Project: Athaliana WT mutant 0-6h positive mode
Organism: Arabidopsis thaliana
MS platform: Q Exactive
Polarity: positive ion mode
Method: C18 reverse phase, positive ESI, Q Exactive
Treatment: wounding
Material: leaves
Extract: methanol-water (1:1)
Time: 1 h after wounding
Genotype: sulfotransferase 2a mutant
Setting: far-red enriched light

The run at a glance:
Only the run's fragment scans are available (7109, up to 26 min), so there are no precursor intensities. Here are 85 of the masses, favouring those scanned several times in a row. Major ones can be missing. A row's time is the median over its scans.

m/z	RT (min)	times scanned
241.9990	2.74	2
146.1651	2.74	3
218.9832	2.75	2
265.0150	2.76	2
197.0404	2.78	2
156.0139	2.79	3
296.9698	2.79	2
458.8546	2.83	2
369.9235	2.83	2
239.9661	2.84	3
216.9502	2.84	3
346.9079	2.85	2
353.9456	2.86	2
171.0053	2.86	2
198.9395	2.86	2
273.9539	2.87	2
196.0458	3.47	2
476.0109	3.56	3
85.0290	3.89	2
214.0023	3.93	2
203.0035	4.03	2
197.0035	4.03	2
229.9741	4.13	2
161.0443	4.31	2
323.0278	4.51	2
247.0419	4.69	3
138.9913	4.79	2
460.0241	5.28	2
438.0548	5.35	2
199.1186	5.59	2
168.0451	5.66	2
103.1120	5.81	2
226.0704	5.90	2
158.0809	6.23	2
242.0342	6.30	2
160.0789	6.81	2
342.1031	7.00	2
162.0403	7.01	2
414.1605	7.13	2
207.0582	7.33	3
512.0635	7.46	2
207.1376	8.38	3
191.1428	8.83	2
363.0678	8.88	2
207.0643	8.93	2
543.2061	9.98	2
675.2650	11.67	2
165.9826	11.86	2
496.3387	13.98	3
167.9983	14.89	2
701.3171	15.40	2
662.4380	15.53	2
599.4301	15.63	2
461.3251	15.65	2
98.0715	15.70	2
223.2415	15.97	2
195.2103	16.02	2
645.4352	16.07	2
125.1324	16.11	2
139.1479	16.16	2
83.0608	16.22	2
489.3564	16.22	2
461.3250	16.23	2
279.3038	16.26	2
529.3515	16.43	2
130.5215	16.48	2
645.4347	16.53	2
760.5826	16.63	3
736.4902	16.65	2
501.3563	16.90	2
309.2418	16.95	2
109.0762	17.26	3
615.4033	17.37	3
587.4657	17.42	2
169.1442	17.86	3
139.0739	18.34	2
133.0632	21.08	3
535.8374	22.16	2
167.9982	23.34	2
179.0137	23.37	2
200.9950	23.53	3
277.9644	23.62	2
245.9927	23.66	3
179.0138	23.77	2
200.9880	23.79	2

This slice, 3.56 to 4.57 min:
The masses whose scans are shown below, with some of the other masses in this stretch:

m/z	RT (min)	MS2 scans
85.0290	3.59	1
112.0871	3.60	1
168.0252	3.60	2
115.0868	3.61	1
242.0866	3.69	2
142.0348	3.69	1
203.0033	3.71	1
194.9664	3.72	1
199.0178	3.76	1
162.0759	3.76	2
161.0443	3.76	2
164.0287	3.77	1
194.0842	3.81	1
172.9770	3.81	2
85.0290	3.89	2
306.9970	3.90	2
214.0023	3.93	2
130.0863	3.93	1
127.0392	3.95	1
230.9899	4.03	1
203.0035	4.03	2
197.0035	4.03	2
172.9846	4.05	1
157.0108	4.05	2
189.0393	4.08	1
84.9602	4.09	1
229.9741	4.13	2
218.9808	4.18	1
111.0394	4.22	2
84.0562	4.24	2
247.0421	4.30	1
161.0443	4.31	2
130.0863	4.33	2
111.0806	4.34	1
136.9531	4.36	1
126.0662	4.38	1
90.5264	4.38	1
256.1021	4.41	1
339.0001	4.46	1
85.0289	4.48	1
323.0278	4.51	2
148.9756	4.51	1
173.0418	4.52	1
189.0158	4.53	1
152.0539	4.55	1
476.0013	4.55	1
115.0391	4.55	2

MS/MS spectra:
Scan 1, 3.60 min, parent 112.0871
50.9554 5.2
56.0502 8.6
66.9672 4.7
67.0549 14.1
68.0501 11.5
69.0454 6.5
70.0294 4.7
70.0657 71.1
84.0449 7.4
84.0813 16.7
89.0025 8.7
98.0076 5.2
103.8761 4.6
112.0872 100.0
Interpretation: Likely formula C5H9N3 ([M+H]+, ion C5H10N3+). (p = 0.83).
Fragment ions:
- m/z 56.0502 C3H6N+ (C2H4N2 lost)
- m/z 68.0501 C4H6N+ (CH4N2 lost)
- m/z 69.0454 C3H5N2+ (C2H5N lost)
- m/z 70.0657 C4H8N+ (CH2N2 lost)
- m/z 112.0872 C5H10N3+ (precursor)

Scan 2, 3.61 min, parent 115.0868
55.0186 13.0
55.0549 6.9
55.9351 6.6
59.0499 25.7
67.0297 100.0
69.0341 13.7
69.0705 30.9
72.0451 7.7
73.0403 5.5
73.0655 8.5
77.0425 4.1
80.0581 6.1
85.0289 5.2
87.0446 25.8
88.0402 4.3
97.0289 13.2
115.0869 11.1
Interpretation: Likely formula C5H10N2O ([M+H]+, ion C5H11N2O+). (p = 0.89).
Fragment ions:
- m/z 55.0186 C3H3O+ (C2H8N2 lost)
- m/z 55.0549 C4H7+ (CH4N2O lost)
- m/z 59.0499 C3H7O+ (C2H4N2 lost)
- m/z 67.0297 C3H3N2+
- m/z 72.0451 C3H6NO+ (C2H5N lost)
- m/z 73.0403 C2H5N2O+ (C3H6 lost)
- m/z 73.0655 C4H9O+ (CH2N2 lost)
- m/z 115.0869 C5H11N2O+ (precursor)

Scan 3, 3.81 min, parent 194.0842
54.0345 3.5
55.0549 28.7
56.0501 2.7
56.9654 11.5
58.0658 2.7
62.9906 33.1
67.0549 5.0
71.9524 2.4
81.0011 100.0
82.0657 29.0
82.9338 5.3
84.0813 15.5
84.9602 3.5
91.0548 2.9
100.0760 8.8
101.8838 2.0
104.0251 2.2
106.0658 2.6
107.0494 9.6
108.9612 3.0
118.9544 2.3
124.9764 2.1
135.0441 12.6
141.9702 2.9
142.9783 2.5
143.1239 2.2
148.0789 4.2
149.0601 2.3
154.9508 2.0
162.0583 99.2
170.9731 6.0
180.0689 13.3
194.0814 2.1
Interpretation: Likely formula C7H15NO3S ([M+H]+, ion C7H16NO3S+). (p = 0.83).
Fragment ions:
- m/z 55.0549 C4H7+ (C3H9NO3S lost)
- m/z 62.9906 CH3OS+ (C6H13NO2 lost)
- m/z 67.0549 C5H7+
- m/z 81.0011 CH5O2S+ (C6H11NO lost)
- m/z 82.0657 C5H8N+
- m/z 84.0813 C5H10N+ (C2H6O3S lost)
- m/z 100.0760 C5H10NO+ (C2H6O2S lost)
- m/z 107.0494 C7H7O+
- m/z 148.0789 C6H14NOS+ (CH2O2 lost)
- m/z 162.0583 C6H12NO2S+ (CH4O lost)
- m/z 180.0689 C6H14NO3S+ (CH2 lost)

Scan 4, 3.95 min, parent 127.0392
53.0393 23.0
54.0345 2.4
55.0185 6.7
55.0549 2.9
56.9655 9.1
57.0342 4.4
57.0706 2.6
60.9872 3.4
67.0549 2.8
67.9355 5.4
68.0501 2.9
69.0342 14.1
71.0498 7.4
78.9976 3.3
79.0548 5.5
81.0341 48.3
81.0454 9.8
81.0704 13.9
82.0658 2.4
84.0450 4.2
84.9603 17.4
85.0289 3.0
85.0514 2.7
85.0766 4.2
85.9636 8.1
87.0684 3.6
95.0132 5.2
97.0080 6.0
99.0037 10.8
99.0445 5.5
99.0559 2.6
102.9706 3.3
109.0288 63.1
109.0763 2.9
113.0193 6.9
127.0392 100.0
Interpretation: Ion formula C6H7O3+; adduct and structure open. (p = 0.99).
Fragment ions:
- m/z 53.0393 C4H5+ (C2H2O3 lost)
- m/z 55.0185 C3H3O+ (C3H4O2 lost)
- m/z 55.0549 C4H7+ (C2O3 lost)
- m/z 57.0342 C3H5O+ (C3H2O2 lost)
- m/z 69.0342 C4H5O+ (C2H2O2 lost)
- m/z 71.0498 C4H7O+ (C2O2 lost)
- m/z 81.0341 C5H5O+ (CH2O2 lost)
- m/z 85.0289 C4H5O2+ (C2H2O lost)
- m/z 95.0132 C5H3O2+ (CH4O lost)
- m/z 99.0445 C5H7O2+ (CO lost)
- m/z 109.0288 C6H5O2+ (H2O lost)
- m/z 127.0392 C6H7O3+ (precursor)

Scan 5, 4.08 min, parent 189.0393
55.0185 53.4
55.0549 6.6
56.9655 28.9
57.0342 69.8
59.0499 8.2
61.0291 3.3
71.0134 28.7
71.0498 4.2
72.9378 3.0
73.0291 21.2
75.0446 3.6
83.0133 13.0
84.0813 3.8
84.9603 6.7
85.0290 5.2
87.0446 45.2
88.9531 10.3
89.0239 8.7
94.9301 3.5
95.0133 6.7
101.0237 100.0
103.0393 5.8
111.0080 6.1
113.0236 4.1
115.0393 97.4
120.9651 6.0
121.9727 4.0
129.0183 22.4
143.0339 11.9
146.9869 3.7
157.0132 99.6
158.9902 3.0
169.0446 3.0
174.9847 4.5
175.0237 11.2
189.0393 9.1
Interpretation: Ion formula C7H9O6+; adduct and structure open. (p = 1.00).
Fragment ions:
- m/z 55.0185 C3H3O+ (C4H6O5 lost)
- m/z 55.0549 C4H7+ (C3H2O6 lost)
- m/z 57.0342 C3H5O+ (C4H4O5 lost)
- m/z 59.0499 C3H7O+ (C4H2O5 lost)
- m/z 71.0134 C3H3O2+ (C4H6O4 lost)
- m/z 71.0498 C4H7O+ (C3H2O5 lost)
- m/z 73.0291 C3H5O2+ (C4H4O4 lost)
- m/z 83.0133 C4H3O2+ (C3H6O4 lost)
- m/z 85.0290 C4H5O2+ (C3H4O4 lost)
- m/z 87.0446 C4H7O2+ (C3H2O4 lost)
- m/z 89.0239 C3H5O3+ (C4H4O3 lost)
- m/z 95.0133 C5H3O2+ (C2H6O4 lost)
- m/z 101.0237 C4H5O3+ (C3H4O3 lost)
- m/z 103.0393 C4H7O3+ (C3H2O3 lost)
- m/z 111.0080 C5H3O3+ (C2H6O3 lost)
- m/z 113.0236 C5H5O3+ (C2H4O3 lost)
- m/z 115.0393 C5H7O3+ (C2H2O3 lost)
- m/z 129.0183 C5H5O4+ (C2H4O2 lost)
- m/z 143.0339 C6H7O4+ (CH2O2 lost)
- m/z 157.0132 C6H5O5+ (CH4O lost)
- m/z 175.0237 C6H7O6+ (CH2 lost)
- m/z 189.0393 C7H9O6+ (precursor)

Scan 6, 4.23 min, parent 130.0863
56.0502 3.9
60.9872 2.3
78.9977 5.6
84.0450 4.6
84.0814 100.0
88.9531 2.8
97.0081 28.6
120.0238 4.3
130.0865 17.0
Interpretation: Ion formula C6H12NO2+; adduct and structure open. (p = 1.00).
Fragment ions:
- m/z 84.0450 C4H6NO+ (C2H6O lost)
- m/z 84.0814 C5H10N+ (CH2O2 lost)
- m/z 130.0865 C6H12NO2+ (precursor)
Possible structures for C6H11NO2 [M+H]+ (probability):
- Pipecolic acid, O=C(O)C1CCCCN1, p=28%
- 2-iminohexanoic acid, CCCCC(=N)C(=O)O, p=4%
- 2-imino-3-methylpentanoic acid, CCC(C)C(=N)C(=O)O, p=3%
- not listed, p=65%

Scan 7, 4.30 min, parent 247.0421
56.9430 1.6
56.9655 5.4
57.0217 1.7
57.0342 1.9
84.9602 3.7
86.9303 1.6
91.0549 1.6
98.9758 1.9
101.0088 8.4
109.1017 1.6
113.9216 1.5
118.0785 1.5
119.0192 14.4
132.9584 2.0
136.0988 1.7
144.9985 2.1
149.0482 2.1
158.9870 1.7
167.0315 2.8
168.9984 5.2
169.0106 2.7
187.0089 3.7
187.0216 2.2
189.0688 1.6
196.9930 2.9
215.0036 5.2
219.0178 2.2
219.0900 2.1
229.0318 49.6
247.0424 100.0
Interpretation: Likely formula C7H12O8 ([M+Na]+, ion C7H12NaO8+). (p = 0.96).
Fragment ions:
- m/z 167.0315 C6H8NaO4+ (CH4O4 lost)
- m/z 169.0106 C5H6NaO5+ (C2H6O3 lost)
- m/z 187.0216 C5H8NaO6+ (C2H4O2 lost)
- m/z 229.0318 C7H10NaO7+ (H2O lost)
- m/z 247.0424 C7H12NaO8+ (precursor)
Possible structures for C7H12O8 [M+Na]+ (probability):
- 2,3-dihydroxy-3-(3,4,5-trihydroxyoxolan-2-yl)propanoic acid, O=C(O)C(O)C(O)C1OC(O)C(O)C1O, p=11%
- 2,3,4,5,6-pentahydroxy-7-oxoheptanoic acid, O=CC(O)C(O)C(O)C(O)C(O)C(=O)O, p=9%
- 2,3,4,5-tetrahydroxyheptanedioic acid, O=C(O)CC(O)C(O)C(O)C(O)C(=O)O, p=6%
- not listed, p=74%

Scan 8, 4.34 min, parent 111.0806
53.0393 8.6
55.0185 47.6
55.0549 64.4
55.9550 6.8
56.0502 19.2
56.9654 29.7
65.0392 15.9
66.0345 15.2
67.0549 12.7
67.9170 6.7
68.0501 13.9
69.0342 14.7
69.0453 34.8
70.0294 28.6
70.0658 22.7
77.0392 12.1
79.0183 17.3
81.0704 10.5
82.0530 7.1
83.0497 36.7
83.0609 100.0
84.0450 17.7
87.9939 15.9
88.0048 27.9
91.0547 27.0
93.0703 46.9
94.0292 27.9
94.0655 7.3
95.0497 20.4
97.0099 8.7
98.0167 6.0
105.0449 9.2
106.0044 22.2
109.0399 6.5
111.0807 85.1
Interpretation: Mass differences fit H2O to 93.0703, C2H4 to 83.0497, C2H6O to 65.0392, C4H8 to 55.0185. By mass alone: 95.0497 C6H7O+, 93.0703 C7H9+, 83.0609 C4H7N2+, 83.0497 C5H7O+, 81.0704 C6H9+, 70.0658 C4H8N+, 69.0453 C3H5N2+, 69.0342 C4H5O+, 68.0501 C4H6N+, 67.0549 C5H7+, 66.0345 C4H4N+, 65.0392 C5H5+, 56.0502 C3H6N+, 55.0549 C4H7+, 55.0185 C3H3O+, 53.0393 C4H5+. Often a marker: 70.0658 (proline immonium); isomers are possible. No formula scored well. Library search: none.

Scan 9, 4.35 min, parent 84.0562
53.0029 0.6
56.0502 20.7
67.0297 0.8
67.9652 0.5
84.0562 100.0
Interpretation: Likely formula C3H5N3 ([M+H]+, ion C3H6N3+).

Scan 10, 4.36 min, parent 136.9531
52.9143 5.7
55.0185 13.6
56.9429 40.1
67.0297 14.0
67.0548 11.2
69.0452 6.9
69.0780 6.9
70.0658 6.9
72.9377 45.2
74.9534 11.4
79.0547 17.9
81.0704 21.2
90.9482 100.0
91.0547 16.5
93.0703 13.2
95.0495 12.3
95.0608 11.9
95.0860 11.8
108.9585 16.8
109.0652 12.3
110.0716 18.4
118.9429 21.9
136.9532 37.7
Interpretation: Likely inorganic or metal-containing ion. (p = 0.80)

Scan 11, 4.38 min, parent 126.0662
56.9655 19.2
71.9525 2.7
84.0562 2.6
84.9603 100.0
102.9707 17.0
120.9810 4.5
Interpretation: Best ion formula, uncertain: C5H8N3O+. Another ion of the same compound would help confirm this. Some main peaks are unassigned, so the spectrum may be mixed.

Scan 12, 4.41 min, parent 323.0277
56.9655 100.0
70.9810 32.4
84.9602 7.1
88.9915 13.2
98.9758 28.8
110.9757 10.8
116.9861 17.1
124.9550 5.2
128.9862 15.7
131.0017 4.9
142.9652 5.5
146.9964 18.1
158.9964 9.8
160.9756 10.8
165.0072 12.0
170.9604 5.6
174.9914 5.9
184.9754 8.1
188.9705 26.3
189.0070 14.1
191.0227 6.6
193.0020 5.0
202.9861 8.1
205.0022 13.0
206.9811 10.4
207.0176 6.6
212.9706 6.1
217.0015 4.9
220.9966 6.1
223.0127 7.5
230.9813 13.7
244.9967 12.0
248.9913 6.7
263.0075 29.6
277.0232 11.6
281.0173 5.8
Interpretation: Probably not a sample metabolite as such: calcium adduct ion, CaC9H15O10+. (p = 0.89)

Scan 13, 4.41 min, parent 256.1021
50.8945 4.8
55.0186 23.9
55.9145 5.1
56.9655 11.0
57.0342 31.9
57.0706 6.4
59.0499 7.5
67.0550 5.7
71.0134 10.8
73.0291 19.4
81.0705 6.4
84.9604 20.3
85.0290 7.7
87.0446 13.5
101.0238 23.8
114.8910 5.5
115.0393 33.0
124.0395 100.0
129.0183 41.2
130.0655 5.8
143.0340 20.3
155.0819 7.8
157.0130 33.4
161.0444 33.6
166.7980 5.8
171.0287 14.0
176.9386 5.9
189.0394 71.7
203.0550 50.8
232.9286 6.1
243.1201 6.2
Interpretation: Ion formula C8H18NO8+; adduct and structure open. (p = 1.00).
Fragment ions:
- m/z 55.0186 C3H3O+
- m/z 57.0342 C3H5O+ (C5H13NO7 lost)
- m/z 57.0706 C4H9+ (C4H9NO8 lost)
- m/z 59.0499 C3H7O+ (C5H11NO7 lost)
- m/z 67.0550 C5H7+
- m/z 71.0134 C3H3O2+
- m/z 73.0291 C3H5O2+ (C5H13NO6 lost)
- m/z 81.0705 C6H9+
- m/z 85.0290 C4H5O2+
- m/z 87.0446 C4H7O2+ (C4H11NO6 lost)
- m/z 101.0238 C4H5O3+
- m/z 115.0393 C5H7O3+
- m/z 129.0183 C5H5O4+
- m/z 143.0340 C6H7O4+
- m/z 157.0130 C6H5O5+
- m/z 161.0444 C6H9O5+
- m/z 171.0287 C7H7O5+
- m/z 189.0394 C7H9O6+
- m/z 203.0550 C8H11O6+ (2 H2O + NH3 lost)

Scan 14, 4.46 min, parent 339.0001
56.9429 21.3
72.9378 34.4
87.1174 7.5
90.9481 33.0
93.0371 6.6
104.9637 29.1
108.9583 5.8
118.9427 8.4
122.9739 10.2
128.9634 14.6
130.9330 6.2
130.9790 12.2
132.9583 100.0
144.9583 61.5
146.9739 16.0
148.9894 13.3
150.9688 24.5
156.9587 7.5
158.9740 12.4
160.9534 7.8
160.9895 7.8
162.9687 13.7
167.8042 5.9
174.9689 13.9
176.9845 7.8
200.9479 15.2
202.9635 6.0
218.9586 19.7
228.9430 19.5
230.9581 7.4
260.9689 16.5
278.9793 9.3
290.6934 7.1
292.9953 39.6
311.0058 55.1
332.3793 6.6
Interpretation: Likely inorganic or metal-containing ion. (p = 0.80)

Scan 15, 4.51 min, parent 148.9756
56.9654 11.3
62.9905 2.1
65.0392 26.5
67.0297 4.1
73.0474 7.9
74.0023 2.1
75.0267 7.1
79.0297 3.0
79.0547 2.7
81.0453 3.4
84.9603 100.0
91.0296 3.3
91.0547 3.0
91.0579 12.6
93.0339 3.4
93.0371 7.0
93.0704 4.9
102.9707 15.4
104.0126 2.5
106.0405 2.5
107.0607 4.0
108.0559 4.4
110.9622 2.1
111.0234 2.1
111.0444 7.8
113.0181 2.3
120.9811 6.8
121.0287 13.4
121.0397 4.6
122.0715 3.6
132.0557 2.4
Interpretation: Mass differences fit CH2O2 to 102.9707, CH2O2 + H2O to 84.9603. No formula scored well. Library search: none.

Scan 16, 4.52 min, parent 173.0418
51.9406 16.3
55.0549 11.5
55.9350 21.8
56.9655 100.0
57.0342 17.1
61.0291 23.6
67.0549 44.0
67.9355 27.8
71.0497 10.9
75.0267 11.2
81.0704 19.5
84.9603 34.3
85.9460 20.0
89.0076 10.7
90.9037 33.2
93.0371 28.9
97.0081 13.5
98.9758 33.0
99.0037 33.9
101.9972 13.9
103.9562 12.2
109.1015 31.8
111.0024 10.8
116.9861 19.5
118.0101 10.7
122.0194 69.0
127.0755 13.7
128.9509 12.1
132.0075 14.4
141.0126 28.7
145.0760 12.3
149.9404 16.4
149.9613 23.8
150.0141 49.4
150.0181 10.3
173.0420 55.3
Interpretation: By mass alone: 71.0497 C4H7O+, 61.0291 C2H5O2+, 57.0342 C3H5O+. No formula scored well. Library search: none.

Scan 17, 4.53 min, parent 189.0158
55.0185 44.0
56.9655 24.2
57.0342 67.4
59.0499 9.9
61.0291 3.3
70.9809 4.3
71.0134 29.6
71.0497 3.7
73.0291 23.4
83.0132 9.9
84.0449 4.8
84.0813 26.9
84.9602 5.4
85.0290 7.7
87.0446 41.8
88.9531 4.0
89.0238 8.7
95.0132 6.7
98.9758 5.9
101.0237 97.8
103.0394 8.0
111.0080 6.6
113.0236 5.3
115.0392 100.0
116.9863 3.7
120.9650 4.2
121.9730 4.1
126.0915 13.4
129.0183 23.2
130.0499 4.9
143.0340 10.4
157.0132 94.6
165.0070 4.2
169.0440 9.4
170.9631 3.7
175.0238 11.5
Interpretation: By mass alone: 113.0236 C5H5O3+, 111.0080 C5H3O3+, 101.0237 C4H5O3+, 95.0132 C5H3O2+, 89.0238 C3H5O3+, 85.0290 C4H5O2+, 83.0132 C4H3O2+, 71.0134 C3H3O2+, 55.0185 C3H3O+. No formula scored well. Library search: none.

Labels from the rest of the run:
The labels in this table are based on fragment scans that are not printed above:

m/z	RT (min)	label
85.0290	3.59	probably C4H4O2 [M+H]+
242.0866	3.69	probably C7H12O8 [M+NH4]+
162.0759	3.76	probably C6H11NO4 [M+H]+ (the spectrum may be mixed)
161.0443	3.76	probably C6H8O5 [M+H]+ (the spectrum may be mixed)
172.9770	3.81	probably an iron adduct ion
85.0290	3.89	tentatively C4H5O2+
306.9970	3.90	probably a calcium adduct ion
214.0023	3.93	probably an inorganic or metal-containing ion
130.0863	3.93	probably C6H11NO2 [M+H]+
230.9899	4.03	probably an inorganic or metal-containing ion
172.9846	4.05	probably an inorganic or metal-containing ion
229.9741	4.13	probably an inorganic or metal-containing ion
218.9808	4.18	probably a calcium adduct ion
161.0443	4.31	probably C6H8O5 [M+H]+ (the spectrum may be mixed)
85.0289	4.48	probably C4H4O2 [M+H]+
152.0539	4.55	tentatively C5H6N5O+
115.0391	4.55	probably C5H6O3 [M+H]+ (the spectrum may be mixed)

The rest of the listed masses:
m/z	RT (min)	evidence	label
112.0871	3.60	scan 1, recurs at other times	probably C5H9N3 [M+H]+ (perhaps background, or a peak's tail)
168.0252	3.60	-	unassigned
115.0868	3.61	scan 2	probably C5H10N2O [M+H]+
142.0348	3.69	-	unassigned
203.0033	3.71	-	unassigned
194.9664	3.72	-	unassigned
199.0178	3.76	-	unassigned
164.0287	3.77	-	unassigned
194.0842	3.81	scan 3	probably C7H15NO3S [M+H]+
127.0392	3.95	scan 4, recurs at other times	C6H7O3+ (perhaps background, or a peak's tail)
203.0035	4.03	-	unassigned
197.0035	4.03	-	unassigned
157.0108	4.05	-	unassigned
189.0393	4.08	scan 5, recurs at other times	C7H9O6+ (perhaps background, or a peak's tail)
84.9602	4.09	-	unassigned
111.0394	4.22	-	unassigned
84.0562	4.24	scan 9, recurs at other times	probably C3H5N3 [M+H]+ (perhaps background, or a peak's tail)
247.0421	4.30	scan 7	probably C7H12O8 [M+Na]+
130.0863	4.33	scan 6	C6H12NO2+
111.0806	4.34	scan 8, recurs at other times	unassigned (perhaps background, or a peak's tail)
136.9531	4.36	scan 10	probably an inorganic or metal-containing ion
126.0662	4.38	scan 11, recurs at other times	tentatively C5H8N3O+ (the spectrum may be mixed) (perhaps background, or a peak's tail)
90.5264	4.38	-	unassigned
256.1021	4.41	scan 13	C8H18NO8+
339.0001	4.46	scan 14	probably an inorganic or metal-containing ion
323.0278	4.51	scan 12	probably a calcium adduct ion
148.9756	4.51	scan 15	unassigned
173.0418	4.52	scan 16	unassigned
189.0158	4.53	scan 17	unassigned
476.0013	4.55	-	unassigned